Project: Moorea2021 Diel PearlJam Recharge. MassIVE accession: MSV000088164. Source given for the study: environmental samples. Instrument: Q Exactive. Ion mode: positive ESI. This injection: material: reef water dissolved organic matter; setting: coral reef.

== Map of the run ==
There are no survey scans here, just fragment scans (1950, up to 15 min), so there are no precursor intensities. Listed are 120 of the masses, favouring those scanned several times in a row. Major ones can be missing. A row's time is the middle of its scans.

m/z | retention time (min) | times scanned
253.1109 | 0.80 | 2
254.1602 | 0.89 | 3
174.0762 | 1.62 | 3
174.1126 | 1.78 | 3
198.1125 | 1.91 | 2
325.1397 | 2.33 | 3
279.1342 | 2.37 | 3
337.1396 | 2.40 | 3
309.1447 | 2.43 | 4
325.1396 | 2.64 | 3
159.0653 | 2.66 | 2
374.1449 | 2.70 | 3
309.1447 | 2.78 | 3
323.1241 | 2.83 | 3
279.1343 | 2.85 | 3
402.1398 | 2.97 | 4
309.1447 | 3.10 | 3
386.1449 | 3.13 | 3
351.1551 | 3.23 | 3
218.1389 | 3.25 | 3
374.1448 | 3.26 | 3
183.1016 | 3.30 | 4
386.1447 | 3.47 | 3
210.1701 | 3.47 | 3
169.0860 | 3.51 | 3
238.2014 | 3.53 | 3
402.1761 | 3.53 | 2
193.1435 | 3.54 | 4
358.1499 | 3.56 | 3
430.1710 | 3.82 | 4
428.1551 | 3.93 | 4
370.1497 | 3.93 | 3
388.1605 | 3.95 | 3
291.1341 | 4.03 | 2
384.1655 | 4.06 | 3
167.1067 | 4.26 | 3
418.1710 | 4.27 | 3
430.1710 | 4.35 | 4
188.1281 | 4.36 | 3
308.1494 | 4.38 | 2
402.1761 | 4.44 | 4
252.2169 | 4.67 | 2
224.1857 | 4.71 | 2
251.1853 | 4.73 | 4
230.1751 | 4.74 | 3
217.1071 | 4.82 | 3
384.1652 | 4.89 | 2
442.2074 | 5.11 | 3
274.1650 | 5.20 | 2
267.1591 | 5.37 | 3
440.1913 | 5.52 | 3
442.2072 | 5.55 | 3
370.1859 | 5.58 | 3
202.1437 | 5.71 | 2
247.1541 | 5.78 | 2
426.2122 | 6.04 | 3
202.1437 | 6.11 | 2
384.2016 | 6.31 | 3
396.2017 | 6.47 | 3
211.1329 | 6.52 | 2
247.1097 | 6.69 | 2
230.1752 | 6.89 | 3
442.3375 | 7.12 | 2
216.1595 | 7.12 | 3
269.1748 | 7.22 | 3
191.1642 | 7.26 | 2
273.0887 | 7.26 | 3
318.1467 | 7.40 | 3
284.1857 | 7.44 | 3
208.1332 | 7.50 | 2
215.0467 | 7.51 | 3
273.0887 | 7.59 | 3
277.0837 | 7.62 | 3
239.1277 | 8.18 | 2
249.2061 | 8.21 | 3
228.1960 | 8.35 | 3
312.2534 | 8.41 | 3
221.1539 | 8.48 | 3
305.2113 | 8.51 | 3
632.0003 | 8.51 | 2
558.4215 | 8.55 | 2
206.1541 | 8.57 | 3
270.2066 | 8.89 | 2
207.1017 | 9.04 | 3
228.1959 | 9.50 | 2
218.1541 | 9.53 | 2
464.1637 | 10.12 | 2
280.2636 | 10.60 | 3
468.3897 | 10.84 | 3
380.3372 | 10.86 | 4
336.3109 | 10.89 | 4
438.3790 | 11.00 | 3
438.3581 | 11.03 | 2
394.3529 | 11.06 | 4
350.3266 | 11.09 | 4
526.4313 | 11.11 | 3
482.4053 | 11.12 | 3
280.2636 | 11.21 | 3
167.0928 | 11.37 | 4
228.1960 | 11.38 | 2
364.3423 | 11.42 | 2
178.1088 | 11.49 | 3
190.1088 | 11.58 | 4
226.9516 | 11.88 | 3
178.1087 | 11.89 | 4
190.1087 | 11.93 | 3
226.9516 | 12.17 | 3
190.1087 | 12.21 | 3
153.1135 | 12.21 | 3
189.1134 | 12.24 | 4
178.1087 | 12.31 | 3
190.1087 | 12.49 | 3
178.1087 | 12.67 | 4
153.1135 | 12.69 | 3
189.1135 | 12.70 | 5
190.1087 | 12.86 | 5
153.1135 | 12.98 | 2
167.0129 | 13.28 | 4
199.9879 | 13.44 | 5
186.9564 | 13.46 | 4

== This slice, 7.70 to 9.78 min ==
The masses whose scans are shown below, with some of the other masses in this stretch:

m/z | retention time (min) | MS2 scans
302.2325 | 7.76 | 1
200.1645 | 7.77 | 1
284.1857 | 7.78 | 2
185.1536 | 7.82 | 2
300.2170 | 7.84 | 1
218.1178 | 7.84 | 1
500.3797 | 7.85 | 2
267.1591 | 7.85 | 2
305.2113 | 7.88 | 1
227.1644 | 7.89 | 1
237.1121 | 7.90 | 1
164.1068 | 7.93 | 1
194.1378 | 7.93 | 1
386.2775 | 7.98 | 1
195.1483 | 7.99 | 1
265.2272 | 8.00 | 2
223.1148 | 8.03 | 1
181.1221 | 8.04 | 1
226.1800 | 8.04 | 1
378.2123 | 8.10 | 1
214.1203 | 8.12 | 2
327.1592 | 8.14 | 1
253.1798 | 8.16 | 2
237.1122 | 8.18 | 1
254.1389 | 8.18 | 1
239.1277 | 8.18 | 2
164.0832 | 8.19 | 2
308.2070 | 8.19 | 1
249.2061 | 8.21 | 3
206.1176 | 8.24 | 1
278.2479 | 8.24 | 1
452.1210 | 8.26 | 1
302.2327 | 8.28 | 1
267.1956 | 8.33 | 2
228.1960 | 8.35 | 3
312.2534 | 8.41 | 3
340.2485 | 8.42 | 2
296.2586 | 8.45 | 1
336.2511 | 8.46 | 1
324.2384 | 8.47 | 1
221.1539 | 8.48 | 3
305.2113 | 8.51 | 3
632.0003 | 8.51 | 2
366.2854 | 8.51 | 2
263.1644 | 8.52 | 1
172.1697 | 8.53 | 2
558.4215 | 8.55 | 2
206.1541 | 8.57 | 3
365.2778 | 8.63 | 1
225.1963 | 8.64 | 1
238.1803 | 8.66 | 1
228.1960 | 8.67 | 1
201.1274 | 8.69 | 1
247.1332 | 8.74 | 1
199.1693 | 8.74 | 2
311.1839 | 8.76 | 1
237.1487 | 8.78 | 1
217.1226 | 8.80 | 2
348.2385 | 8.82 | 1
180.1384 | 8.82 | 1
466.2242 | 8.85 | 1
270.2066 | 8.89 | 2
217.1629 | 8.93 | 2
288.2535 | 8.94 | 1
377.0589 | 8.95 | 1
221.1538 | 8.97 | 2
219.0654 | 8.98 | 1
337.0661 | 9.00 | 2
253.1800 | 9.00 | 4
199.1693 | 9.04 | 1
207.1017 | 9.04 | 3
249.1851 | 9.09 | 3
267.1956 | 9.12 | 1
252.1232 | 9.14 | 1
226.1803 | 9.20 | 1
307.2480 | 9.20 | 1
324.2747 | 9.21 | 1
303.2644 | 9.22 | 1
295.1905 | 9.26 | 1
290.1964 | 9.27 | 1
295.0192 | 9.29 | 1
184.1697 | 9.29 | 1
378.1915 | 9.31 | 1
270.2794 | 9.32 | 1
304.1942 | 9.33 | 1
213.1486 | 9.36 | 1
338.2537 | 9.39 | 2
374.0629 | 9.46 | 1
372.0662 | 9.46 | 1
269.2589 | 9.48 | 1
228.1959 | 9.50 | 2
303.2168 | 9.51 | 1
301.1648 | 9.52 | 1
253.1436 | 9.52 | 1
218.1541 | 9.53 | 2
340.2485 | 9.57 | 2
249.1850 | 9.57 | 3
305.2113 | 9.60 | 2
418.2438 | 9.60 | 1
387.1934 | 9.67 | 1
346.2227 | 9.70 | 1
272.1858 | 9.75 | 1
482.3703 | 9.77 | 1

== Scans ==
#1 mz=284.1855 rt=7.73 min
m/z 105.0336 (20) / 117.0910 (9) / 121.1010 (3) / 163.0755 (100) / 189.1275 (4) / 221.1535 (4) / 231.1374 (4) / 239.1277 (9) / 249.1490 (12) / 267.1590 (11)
Ion C15H26NO4+, likely [M+NH4]+ of C15H22O4; structure open. Much of the strong signal is not assigned to this ion.

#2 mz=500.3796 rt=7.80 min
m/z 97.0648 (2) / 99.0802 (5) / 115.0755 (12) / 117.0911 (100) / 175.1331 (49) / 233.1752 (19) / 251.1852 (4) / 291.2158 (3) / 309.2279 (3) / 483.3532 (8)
[M+NH4]+ of C24H50O9, probably PPG (8), CC(O)COC(C)COC(C)COC(C)COC(C)COC(C)COC(C)COC(C)CO. Likely class: Organooxygen compounds.
Possible structures for C24H50O9 [M+NH4]+ (probability):
  PPG (8), CC(O)COC(C)COC(C)COC(C)COC(C)COC(C)COC(C)COC(C)CO 77%
  OCCCOCCCOCCCOCCCOCCCOCCCOCCCOCCCO 5%
  CC(O)COC(C)COC(C)COC(C)COCC(C)OCC(C)OCC(C)OCC(C)O 4%
  none of these 14%
Peaks:
  483.3532 = C24H51O9+
  233.1752 = C12H25O4+
  175.1331 = C9H19O3+
  117.0911 = C6H13O2+
  115.0755 = C6H11O2+
  99.0802 = C6H11O+

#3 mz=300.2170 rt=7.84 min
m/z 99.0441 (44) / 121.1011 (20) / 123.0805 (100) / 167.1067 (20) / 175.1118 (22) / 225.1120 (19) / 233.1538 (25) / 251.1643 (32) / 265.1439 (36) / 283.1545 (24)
Ion C16H30NO4+, likely [M+NH4]+ of C16H26O4; structure open.
Peaks:
  251.1643 = C15H23O3+
  233.1538 = C15H21O2+
  167.1067 = C10H15O2+
  123.0805 = C8H11O+
  121.1011 = C9H13+
  99.0441 = C5H7O2+

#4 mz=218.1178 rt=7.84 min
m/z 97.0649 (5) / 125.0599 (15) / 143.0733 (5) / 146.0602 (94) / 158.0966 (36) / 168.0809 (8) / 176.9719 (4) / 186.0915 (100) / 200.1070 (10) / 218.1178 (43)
Ion C13H16NO2+, likely [M+H]+ of C13H15NO2; structure open.
Peaks:
  218.1178 = C13H16NO2+ precursor
  200.1070 = C13H14NO+
  186.0915 = C12H12NO+
  168.0809 = C12H10N+
  158.0966 = C11H12N+
  146.0602 = C9H8NO+
  125.0599 = C7H9O2+
  97.0649 = C6H9O+

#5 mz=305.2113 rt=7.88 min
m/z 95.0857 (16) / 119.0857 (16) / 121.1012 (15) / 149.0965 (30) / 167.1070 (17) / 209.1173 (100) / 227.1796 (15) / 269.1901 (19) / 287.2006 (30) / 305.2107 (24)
Composition C19H29O3+; not identified further.
Peaks:
  305.2107 = C19H29O3+ precursor
  287.2006 = C19H27O2+
  269.1901 = C19H25O+
  227.1796 = C17H23+
  209.1173 = C12H17O3+
  167.1070 = C10H15O2+
  149.0965 = C10H13O+
  121.1012 = C9H13+
  119.0857 = C9H11+
  95.0857 = C7H11+

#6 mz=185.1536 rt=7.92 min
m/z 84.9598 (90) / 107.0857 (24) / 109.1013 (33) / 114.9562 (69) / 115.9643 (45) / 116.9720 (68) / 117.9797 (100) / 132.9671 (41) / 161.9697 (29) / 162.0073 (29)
Ion C11H21O2+, likely [M+H]+ of C11H20O2; structure open. Much of the strong signal is not assigned to this ion.

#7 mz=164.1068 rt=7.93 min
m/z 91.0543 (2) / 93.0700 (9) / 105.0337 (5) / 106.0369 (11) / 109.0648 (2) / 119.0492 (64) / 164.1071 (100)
Composition C10H14NO+; not identified further. Likely class: Benzene and substituted derivatives.
Peaks:
  164.1071 = C10H14NO+ precursor
  119.0492 = C8H7O+
  105.0337 = C7H5O+
  93.0700 = C7H9+

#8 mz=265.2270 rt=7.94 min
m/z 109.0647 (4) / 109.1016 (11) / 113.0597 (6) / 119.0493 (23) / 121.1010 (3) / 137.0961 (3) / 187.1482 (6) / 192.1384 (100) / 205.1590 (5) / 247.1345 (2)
Small ions: 109.1016 C8H13+. Tentative formulas, best first: C16H29N2O+, score 0.27.

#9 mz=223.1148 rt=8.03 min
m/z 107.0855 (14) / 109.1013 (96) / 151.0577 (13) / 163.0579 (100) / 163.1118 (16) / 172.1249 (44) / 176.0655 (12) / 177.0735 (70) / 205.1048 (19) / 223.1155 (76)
Composition C13H19OS+; not identified further.
Peaks:
  223.1155 = C13H19OS+ precursor
  205.1048 = C13H17S+
  177.0735 = C11H13S+
  176.0655 = C11H12S+•
  172.1249 = C13H16+•
  163.1118 = C11H15O+
  163.0579 = C10H11S+
  151.0577 = C9H11S+
  109.1013 = C8H13+
  107.0855 = C8H11+

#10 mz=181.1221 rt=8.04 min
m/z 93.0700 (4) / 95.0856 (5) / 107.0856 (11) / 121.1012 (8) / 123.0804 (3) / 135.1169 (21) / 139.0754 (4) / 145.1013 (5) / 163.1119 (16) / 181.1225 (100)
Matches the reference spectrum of Dihydroactinidiolide. Formula C11H16O2, ion [M+H]+, structure CC1(C)CCCC2(C)OC(=O)C=C12. Belongs to Organoheterocyclic compounds / Benzofurans.
Peaks:
  181.1225 = C11H17O2+ precursor
  163.1119 = C11H15O+
  145.1013 = C11H13+
  139.0754 = C8H11O2+
  135.1169 = C10H15+
  123.0804 = C8H11O+
  121.1012 = C9H13+
  107.0856 = C8H11+
  95.0856 = C7H11+
  93.0700 = C7H9+

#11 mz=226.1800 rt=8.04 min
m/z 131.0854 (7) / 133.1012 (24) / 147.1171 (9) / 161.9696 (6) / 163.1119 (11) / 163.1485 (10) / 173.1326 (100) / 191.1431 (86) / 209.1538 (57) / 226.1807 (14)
Composition C13H24NO2+; not identified further.
Peaks:
  226.1807 = C13H24NO2+ precursor
  209.1538 = C13H21O2+
  191.1431 = C13H19O+
  173.1326 = C13H17+
  163.1485 = C12H19+
  163.1119 = C11H15O+
  147.1171 = C11H15+
  133.1012 = C10H13+
  131.0854 = C10H11+

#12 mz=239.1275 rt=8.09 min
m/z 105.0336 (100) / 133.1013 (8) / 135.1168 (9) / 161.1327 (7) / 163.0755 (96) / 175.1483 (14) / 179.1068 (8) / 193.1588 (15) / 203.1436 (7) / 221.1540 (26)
Ion C13H19O4+, likely [M+H]+ of C13H18O4; structure open. Likely class: Benzene and substituted derivatives.
Peaks:
  179.1068 = C11H15O2+
  163.0755 = C10H11O2+
  161.1327 = C12H17+
  135.1168 = C10H15+
  133.1013 = C10H13+
  105.0336 = C7H5O+

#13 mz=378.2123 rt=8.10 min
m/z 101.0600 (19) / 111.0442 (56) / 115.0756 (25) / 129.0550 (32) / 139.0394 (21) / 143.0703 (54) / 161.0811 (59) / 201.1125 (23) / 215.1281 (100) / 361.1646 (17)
Ion C17H32NO8+, likely [M+NH4]+ of C17H28O8; structure open. Likely class: Carboxylic acids and derivatives.
Possible structures for C17H28O8 [M+NH4]+ (probability):
  COC(=O)CCCCC(=O)OCCCCOC(=O)CCCCC(=O)O (in silico) 7%
  O=C(O)CCCCCC(=O)OCCCCOC(=O)CCCCC(=O)O (in silico) 4%
  none of these 89%
Peaks:
  215.1281 = C11H19O4+
  201.1125 = C10H17O4+
  161.0811 = C7H13O4+
  143.0703 = C7H11O3+
  139.0394 = C7H7O3+
  129.0550 = C6H9O3+
  115.0756 = C6H11O2+
  111.0442 = C6H7O2+
  101.0600 = C5H9O2+

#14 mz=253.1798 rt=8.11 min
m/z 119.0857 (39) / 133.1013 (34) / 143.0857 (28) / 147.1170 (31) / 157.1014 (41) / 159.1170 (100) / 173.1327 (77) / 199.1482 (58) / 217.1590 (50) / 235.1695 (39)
Composition C15H25O3+; not identified further.
Peaks:
  235.1695 = C15H23O2+
  217.1590 = C15H21O+
  199.1482 = C15H19+
  173.1327 = C13H17+
  159.1170 = C12H15+
  157.1014 = C12H13+
  147.1170 = C11H15+
  133.1013 = C10H13+
  119.0857 = C9H11+

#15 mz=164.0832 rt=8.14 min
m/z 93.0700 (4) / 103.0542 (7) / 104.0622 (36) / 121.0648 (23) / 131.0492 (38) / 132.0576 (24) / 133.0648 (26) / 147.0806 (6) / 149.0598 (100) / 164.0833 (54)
Precursor ion composition C10H12O2+; no structure assigned.
Peaks:
  164.0833 = C10H12O2+ precursor
  149.0598 = C9H9O2+
  147.0806 = C10H11O+
  133.0648 = C9H9O+
  132.0576 = C9H8O+•
  131.0492 = C9H7O+
  121.0648 = C8H9O+
  104.0622 = C8H8+•
  103.0542 = C8H7+
  93.0700 = C7H9+

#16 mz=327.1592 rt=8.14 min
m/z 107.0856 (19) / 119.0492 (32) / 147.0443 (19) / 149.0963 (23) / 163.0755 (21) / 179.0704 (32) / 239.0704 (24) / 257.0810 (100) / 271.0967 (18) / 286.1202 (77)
Composition C20H23O4+; not identified further.
Peaks:
  286.1202 = C17H18O4+•
  271.0967 = C16H15O4+
  257.0810 = C15H13O4+
  239.0704 = C15H11O3+
  179.0704 = C10H11O3+
  163.0755 = C10H11O2+
  149.0963 = C10H13O+
  147.0443 = C9H7O2+
  119.0492 = C8H7O+
  107.0856 = C8H11+

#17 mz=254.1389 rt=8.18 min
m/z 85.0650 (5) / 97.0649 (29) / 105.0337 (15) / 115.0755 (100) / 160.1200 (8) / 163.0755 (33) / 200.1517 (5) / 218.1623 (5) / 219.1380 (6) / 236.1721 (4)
Ion C13H20NO4+, likely [M+NH4]+ of C13H16O4; structure open. Likely class: Benzene and substituted derivatives.
Peaks:
  163.0755 = C10H11O2+
  115.0755 = C6H11O2+
  105.0337 = C7H5O+
  97.0649 = C6H9O+
  85.0650 = C5H9O+

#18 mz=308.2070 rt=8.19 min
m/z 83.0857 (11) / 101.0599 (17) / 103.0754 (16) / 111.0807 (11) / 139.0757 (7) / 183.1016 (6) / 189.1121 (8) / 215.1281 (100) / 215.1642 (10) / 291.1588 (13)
Ion C14H30NO6+, likely [M+NH4]+ of C14H26O6; structure open.
Peaks:
  215.1642 = C12H23O3+
  215.1281 = C11H19O4+
  189.1121 = C9H17O4+
  139.0757 = C8H11O2+
  111.0807 = C7H11O+
  103.0754 = C5H11O2+
  101.0599 = C5H9O2+
  83.0857 = C6H11+

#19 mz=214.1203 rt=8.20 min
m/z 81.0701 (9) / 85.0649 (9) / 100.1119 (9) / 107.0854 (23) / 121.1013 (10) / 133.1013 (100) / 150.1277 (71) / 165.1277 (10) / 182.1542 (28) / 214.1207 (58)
Best ion formula, uncertain: C12H17NNaO+. A better scan would help confirm this.
Peaks:
  214.1207 = C12H17NNaO+ precursor
  165.1277 = C11H17O+
  150.1277 = C10H16N+
  133.1013 = C10H13+
  121.1013 = C9H13+
  107.0854 = C8H11+
  100.1119 = C6H14N+
  85.0649 = C5H9O+
  81.0701 = C6H9+

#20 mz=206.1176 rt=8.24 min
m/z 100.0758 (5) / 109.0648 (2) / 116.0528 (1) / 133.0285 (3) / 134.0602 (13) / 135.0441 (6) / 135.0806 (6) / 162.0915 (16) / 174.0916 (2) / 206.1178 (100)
Composition C12H16NO2+; not identified further.
Peaks:
  206.1178 = C12H16NO2+ precursor
  174.0916 = C11H12NO+
  162.0915 = C10H12NO+
  135.0806 = C9H11O+
  135.0441 = C8H7O2+
  134.0602 = C8H8NO+
  133.0285 = C8H5O2+
  109.0648 = C7H9O+
  100.0758 = C5H10NO+

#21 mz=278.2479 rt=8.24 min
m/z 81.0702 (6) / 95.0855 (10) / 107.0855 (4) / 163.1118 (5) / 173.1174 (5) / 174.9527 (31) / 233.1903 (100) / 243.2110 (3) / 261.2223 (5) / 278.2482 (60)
Composition C18H32NO+; not identified further.
Peaks:
  278.2482 = C18H32NO+ precursor
  261.2223 = C18H29O+
  233.1903 = C16H25O+
  163.1118 = C11H15O+
  95.0855 = C7H11+
  81.0702 = C6H9+

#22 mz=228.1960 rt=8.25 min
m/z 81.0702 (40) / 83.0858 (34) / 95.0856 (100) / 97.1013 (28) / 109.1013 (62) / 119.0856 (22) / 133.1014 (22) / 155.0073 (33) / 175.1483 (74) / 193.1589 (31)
Composition C13H26NO2+; not identified further. Likely class: Fatty Acyls.
Peaks:
  193.1589 = C13H21O+
  175.1483 = C13H19+
  133.1014 = C10H13+
  119.0856 = C9H11+
  109.1013 = C8H13+
  97.1013 = C7H13+
  95.0856 = C7H11+
  83.0858 = C6H11+
  81.0702 = C6H9+

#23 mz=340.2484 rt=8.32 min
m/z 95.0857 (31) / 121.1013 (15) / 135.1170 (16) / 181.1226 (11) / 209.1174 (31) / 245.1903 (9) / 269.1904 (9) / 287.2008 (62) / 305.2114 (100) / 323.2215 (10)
Level 3: related to the [M+NH4]+ ion of Oxandrolone, CC12COC(=O)CC1CCC1C2CCC2(C)C1CCC2(C)O, with +O (+15.9949 Da). So [M+NH4]+ of C19H30O4. Treat the relationship as a lead only.
Peaks:
  323.2215 = C19H31O4+
  305.2114 = C19H29O3+
  287.2008 = C19H27O2+
  269.1904 = C19H25O+
  245.1903 = C17H25O+
  135.1170 = C10H15+
  121.1013 = C9H13+
  95.0857 = C7H11+

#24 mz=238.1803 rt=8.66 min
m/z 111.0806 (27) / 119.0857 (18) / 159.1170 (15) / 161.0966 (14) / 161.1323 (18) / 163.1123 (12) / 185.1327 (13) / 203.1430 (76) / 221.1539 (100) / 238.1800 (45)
Composition C14H24NO2+; not identified further.
Peaks:
  238.1800 = C14H24NO2+ precursor
  221.1539 = C14H21O2+
  203.1430 = C14H19O+
  185.1327 = C14H17+
  163.1123 = C11H15O+
  161.1323 = C12H17+
  161.0966 = C11H13O+
  159.1170 = C12H15+
  119.0857 = C9H11+
  111.0806 = C7H11O+

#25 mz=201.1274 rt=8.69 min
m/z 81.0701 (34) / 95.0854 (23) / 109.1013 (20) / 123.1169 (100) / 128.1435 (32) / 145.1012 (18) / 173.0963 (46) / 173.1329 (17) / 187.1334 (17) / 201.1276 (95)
Composition C14H17O+; not identified further.
Peaks:
  201.1276 = C14H17O+ precursor
  173.1329 = C13H17+
  173.0963 = C12H13O+
  145.1012 = C11H13+
  109.1013 = C8H13+
  95.0854 = C7H11+
  81.0701 = C6H9+

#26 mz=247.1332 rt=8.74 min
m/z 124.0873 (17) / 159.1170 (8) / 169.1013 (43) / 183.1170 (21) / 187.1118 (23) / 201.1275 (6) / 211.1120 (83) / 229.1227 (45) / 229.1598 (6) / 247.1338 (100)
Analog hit: 14-Hydroxy-Parthenolide | C=C1C(=O)OC2C1CCC(CO)=CCCC1(C)OC21 | [M+H]+ | delta -18.0106 | -H2O. That gives C15H19O3+. The formula is firmer than the structure.
Peaks:
  247.1338 = C15H19O3+ precursor
  229.1227 = C15H17O2+
  211.1120 = C15H15O+
  201.1275 = C14H17O+
  187.1118 = C13H15O+
  183.1170 = C14H15+
  169.1013 = C13H13+
  159.1170 = C12H15+

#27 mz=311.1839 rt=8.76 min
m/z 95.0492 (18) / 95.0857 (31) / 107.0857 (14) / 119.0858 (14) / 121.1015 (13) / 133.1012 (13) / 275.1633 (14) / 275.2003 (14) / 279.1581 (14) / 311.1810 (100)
Losses from the precursor: CH4O to 279.1581, 2 H2O to 275.1633. Small ions: 133.1012 C10H13+, 121.1015 C9H13+, 119.0858 C9H11+, 107.0857 C8H11+, 95.0857 C7H11+, 95.0492 C6H7O+.

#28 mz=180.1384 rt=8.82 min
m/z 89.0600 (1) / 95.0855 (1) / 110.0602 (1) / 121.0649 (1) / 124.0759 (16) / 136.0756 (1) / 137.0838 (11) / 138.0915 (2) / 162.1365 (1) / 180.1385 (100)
Composition C11H18NO+; not identified further.
Peaks:
  180.1385 = C11H18NO+ precursor
  138.0915 = C8H12NO+
  137.0838 = C8H11NO+•
  136.0756 = C8H10NO+
  124.0759 = C7H10NO+
  110.0602 = C6H8NO+
  95.0855 = C7H11+

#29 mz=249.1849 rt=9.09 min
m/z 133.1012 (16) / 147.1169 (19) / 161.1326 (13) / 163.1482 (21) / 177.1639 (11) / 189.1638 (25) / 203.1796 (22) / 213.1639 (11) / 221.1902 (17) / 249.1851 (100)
Composition C16H25O2+; not identified further.
Peaks:
  249.1851 = C16H25O2+ precursor
  221.1902 = C15H25O+
  213.1639 = C16H21+
  203.1796 = C15H23+
  189.1638 = C14H21+
  177.1639 = C13H21+
  163.1482 = C12H19+
  161.1326 = C12H17+
  147.1169 = C11H15+
  133.1012 = C10H13+

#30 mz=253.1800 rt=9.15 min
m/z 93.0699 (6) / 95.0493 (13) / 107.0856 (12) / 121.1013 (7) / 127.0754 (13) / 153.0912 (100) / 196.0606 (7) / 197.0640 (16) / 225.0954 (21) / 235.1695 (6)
Composition C15H25O3+; not identified further.
Peaks:
  235.1695 = C15H23O2+
  153.0912 = C9H13O2+
  127.0754 = C7H11O2+
  121.1013 = C9H13+
  107.0856 = C8H11+
  95.0493 = C6H7O+
  93.0699 = C7H9+

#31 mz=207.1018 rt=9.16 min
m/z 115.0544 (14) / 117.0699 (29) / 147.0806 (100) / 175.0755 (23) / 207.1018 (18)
Composition C12H15O3+; not identified further.
Peaks:
  207.1018 = C12H15O3+ precursor
  175.0755 = C11H11O2+
  147.0806 = C10H11O+
  117.0699 = C9H9+
  115.0544 = C9H7+

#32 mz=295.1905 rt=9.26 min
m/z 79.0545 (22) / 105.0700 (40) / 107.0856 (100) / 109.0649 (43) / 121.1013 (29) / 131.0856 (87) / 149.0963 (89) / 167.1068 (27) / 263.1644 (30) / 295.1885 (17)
Composition C17H27O4+; not identified further.
Peaks:
  295.1885 = C17H27O4+ precursor
  263.1644 = C16H23O3+
  167.1068 = C10H15O2+
  149.0963 = C10H13O+
  131.0856 = C10H11+
  121.1013 = C9H13+
  109.0649 = C7H9O+
  107.0856 = C8H11+
  105.0700 = C8H9+
  79.0545 = C6H7+

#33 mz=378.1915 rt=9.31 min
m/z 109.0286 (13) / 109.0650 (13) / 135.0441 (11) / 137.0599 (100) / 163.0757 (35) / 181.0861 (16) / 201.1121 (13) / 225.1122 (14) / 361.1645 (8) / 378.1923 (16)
Composition C20H28NO6+; not identified further. Likely class: Organooxygen compounds.
Peaks:
  378.1923 = C20H28NO6+ precursor
  361.1645 = C20H25O6+
  225.1122 = C12H17O4+
  201.1121 = C10H17O4+
  181.0861 = C10H13O3+
  163.0757 = C10H11O2+
  137.0599 = C8H9O2+
  135.0441 = C8H7O2+
  109.0650 = C7H9O+
  109.0286 = C6H5O2+

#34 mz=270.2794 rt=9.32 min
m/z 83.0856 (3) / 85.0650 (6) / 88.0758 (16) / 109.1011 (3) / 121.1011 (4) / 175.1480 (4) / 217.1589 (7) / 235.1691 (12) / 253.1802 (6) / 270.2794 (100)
Best ion formula, uncertain: C17H36NO+.

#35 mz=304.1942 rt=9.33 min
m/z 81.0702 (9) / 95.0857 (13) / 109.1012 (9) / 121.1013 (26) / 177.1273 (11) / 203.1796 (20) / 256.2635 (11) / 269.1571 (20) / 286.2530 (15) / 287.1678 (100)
Composition C15H30NO3S+; not identified further.
Peaks:
  287.1678 = C15H27O3S+
  269.1571 = C15H25O2S+
  203.1796 = C15H23+
  177.1273 = C12H17O+
  121.1013 = C9H13+
  109.1012 = C8H13+
  95.0857 = C7H11+
  81.0702 = C6H9+

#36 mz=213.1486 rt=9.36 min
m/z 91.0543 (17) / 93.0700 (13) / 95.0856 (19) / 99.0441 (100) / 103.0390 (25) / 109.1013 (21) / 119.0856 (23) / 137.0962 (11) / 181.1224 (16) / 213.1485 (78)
Composition C12H21O3+; not identified further.
Peaks:
  213.1485 = C12H21O3+ precursor
  181.1224 = C11H17O2+
  137.0962 = C9H13O+
  119.0856 = C9H11+
  109.1013 = C8H13+
  103.0390 = C4H7O3+
  99.0441 = C5H7O2+
  95.0856 = C7H11+
  93.0700 = C7H9+
  91.0543 = C7H7+

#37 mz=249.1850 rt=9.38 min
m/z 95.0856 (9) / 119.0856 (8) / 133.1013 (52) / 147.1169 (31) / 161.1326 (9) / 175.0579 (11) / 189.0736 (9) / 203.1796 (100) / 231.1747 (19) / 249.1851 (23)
Composition C16H25O2+; not identified further.
Peaks:
  249.1851 = C16H25O2+ precursor
  231.1747 = C16H23O+
  203.1796 = C15H23+
  161.1326 = C12H17+
  147.1169 = C11H15+
  133.1013 = C10H13+
  119.0856 = C9H11+
  95.0856 = C7H11+

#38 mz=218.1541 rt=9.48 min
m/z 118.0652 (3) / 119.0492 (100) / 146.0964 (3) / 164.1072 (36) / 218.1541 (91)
Ion C14H20NO+, likely [M+H]+ of C14H19NO; structure open. Likely class: Benzene and substituted derivatives.
Peaks:
  218.1541 = C14H20NO+ precursor
  164.1072 = C10H14NO+
  119.0492 = C8H7O+

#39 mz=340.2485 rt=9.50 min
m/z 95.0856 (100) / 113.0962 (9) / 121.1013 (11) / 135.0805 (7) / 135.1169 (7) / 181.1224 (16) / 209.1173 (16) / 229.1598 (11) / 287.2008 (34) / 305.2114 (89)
Ion C19H34NO4+, likely [M+NH4]+ of C19H30O4; structure open.
Peaks:
  305.2114 = C19H29O3+
  287.2008 = C19H27O2+
  229.1598 = C16H21O+
  209.1173 = C12H17O3+
  181.1224 = C11H17O2+
  135.1169 = C10H15+
  135.0805 = C9H11O+
  121.1013 = C9H13+
  113.0962 = C7H13O+
  95.0856 = C7H11+

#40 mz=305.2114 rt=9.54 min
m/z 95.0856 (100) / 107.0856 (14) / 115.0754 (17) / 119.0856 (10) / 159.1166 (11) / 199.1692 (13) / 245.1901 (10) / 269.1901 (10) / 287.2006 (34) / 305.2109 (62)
Comes out with scan 39, and together they fit one molecule, C19H30O4, as [M+NH4]+ there and [M+H-H2O]+ here. So this ion is probably C19H29O3+.
Peaks:
  305.2109 = C19H29O3+ precursor
  287.2006 = C19H27O2+
  269.1901 = C19H25O+
  245.1901 = C17H25O+
  199.1692 = C12H23O2+
  159.1166 = C12H15+
  119.0856 = C9H11+
  115.0754 = C6H11O2+
  107.0856 = C8H11+
  95.0856 = C7H11+

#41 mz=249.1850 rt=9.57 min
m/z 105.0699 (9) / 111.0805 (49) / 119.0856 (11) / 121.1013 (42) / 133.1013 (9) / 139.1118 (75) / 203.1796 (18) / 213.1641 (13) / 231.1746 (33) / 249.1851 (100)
Ion C16H25O2+, likely [M+H]+ of C16H24O2; structure open.
Peaks:
  249.1851 = C16H25O2+ precursor
  231.1746 = C16H23O+
  213.1641 = C16H21+
  203.1796 = C15H23+
  139.1118 = C9H15O+
  133.1013 = C10H13+
  121.1013 = C9H13+
  119.0856 = C9H11+
  111.0805 = C7H11O+
  105.0699 = C8H9+

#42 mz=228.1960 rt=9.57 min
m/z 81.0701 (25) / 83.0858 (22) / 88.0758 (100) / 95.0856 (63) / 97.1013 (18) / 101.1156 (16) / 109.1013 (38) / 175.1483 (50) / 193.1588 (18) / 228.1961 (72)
Composition C13H26NO2+; not identified further.
Peaks:
  228.1961 = C13H26NO2+ precursor
  193.1588 = C13H21O+
  175.1483 = C13H19+
  109.1013 = C8H13+
  97.1013 = C7H13+
  95.0856 = C7H11+
  88.0758 = C4H10NO+
  83.0858 = C6H11+
  81.0701 = C6H9+

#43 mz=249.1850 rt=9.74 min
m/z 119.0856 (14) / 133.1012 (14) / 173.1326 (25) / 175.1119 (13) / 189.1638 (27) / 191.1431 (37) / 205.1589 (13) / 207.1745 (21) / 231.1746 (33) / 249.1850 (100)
Composition C16H25O2+; not identified further.
Peaks:
  249.1850 = C16H25O2+ precursor
  231.1746 = C16H23O+
  207.1745 = C14H23O+
  205.1589 = C14H21O+
  191.1431 = C13H19O+
  189.1638 = C14H21+
  175.1119 = C12H15O+
  173.1326 = C13H17+
  133.1012 = C10H13+
  119.0856 = C9H11+

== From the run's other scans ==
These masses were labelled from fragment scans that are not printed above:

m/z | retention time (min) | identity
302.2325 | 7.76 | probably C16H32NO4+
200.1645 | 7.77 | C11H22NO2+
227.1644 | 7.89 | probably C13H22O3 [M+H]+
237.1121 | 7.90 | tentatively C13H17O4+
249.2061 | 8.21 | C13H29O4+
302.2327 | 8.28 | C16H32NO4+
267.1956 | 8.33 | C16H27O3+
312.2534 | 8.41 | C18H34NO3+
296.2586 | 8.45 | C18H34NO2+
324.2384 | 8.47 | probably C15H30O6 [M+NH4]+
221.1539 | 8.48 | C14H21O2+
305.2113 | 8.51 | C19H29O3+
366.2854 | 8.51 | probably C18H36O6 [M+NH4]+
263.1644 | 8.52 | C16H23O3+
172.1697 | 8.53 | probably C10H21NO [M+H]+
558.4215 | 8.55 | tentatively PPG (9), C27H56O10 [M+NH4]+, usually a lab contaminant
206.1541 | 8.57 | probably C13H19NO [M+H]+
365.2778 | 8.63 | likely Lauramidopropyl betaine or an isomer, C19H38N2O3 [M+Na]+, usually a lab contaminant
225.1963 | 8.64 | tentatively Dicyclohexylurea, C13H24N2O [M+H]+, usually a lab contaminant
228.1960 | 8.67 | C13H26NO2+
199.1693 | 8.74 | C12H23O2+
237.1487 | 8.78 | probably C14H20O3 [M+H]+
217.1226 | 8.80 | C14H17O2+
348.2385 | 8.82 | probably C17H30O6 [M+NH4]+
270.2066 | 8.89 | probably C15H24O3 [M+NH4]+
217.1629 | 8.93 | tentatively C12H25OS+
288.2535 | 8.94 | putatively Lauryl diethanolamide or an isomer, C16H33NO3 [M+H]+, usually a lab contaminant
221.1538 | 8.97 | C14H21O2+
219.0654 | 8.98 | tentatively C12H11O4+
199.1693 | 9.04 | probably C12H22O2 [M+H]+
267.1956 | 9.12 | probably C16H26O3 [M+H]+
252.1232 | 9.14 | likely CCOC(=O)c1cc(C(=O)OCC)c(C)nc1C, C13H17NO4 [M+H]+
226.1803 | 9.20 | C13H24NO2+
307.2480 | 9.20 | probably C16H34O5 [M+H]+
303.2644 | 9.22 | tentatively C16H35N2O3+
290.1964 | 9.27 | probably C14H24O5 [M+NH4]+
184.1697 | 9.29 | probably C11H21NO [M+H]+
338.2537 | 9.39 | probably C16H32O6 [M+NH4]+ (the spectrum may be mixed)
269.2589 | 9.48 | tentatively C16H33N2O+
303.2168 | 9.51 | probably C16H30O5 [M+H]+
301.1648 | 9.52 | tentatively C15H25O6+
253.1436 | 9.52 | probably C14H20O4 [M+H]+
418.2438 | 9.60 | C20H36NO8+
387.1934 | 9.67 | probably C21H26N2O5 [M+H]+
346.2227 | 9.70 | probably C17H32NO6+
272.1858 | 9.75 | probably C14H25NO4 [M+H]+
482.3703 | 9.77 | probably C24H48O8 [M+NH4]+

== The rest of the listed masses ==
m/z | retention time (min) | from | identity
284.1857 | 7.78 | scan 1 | probably C15H22O4 [M+NH4]+ (the spectrum may be mixed)
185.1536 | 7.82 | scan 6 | probably C11H20O2 [M+H]+ (the spectrum may be mixed)
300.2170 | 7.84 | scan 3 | probably C16H26O4 [M+NH4]+
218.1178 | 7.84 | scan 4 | probably C13H15NO2 [M+H]+
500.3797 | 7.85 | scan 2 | likely PPG (8), C24H50O9 [M+NH4]+, usually a lab contaminant
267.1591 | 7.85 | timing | probably [M+H]+ of the molecule that gives 284.1857 (C15H22O4)
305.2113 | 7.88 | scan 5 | C19H29O3+
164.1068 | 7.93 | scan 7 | C10H14NO+
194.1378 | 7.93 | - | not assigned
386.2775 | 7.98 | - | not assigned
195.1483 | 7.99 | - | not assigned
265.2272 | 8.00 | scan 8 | not assigned
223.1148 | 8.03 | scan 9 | C13H19OS+
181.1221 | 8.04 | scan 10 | putatively Dihydroactinidiolide, C11H16O2 [M+H]+
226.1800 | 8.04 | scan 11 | C13H24NO2+
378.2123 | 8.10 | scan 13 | probably C17H28O8 [M+NH4]+
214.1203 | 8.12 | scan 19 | tentatively C12H17NNaO+
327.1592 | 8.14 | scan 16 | C20H23O4+
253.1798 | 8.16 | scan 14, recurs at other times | C15H25O3+ (perhaps background, or a peak's tail)
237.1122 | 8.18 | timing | probably [M+H]+ of the molecule that gives 254.1389 (C13H16O4)
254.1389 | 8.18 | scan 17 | probably C13H16O4 [M+NH4]+
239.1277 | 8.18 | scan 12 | probably C13H18O4 [M+H]+
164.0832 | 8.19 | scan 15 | C10H12O2+
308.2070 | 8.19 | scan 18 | probably C14H26O6 [M+NH4]+
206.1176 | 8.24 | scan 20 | C12H16NO2+
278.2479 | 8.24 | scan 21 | C18H32NO+
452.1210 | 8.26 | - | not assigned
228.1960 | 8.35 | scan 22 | C13H26NO2+
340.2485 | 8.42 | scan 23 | probably C19H30O4 [M+NH4]+
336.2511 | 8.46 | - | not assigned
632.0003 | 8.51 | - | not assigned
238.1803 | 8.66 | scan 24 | C14H24NO2+
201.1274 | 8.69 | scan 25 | C14H17O+
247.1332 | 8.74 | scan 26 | C15H19O3+
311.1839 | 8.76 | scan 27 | not assigned
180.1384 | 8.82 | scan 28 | C11H18NO+
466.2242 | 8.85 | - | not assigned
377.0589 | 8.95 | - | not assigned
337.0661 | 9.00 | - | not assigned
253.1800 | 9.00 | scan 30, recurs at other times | C15H25O3+ (perhaps background, or a peak's tail)
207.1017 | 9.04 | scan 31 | C12H15O3+
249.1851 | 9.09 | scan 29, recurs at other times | C16H25O2+ (perhaps background, or a peak's tail)
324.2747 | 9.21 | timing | probably [M+NH4]+ of the molecule that gives 307.2480 (C16H34O5)
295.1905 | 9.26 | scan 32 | C17H27O4+
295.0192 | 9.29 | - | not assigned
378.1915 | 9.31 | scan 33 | C20H28NO6+
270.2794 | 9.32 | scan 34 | tentatively C17H36NO+
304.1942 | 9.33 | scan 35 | C15H30NO3S+
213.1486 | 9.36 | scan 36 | C12H21O3+
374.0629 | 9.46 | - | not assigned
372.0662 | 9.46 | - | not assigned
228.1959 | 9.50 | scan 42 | C13H26NO2+
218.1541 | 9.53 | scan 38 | probably C14H19NO [M+H]+
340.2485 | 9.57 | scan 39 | probably C19H30O4 [M+NH4]+
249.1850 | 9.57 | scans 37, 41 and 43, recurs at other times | probably C16H24O2 [M+H]+ (perhaps background, or a peak's tail)
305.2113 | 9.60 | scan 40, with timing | probably [M+H-H2O]+ of the molecule that gives 340.2485 (C19H30O4)

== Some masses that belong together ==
- At 7.78 min, 2 masses probably come from one molecule, C15H22O4: 284.1857 [M+NH4]+ and 267.1591 [M+H]+.
- At 8.18 min, 2 masses probably come from one molecule, C13H16O4: 254.1389 [M+NH4]+ and 237.1122 [M+H]+.
- At 9.20 min, 2 masses probably come from one molecule, C16H34O5: 307.2480 [M+H]+ and 324.2747 [M+NH4]+.
- At 9.57 min, 2 masses probably come from one molecule, C19H30O4: 340.2485 [M+NH4]+ and 305.2113 [M+H-H2O]+.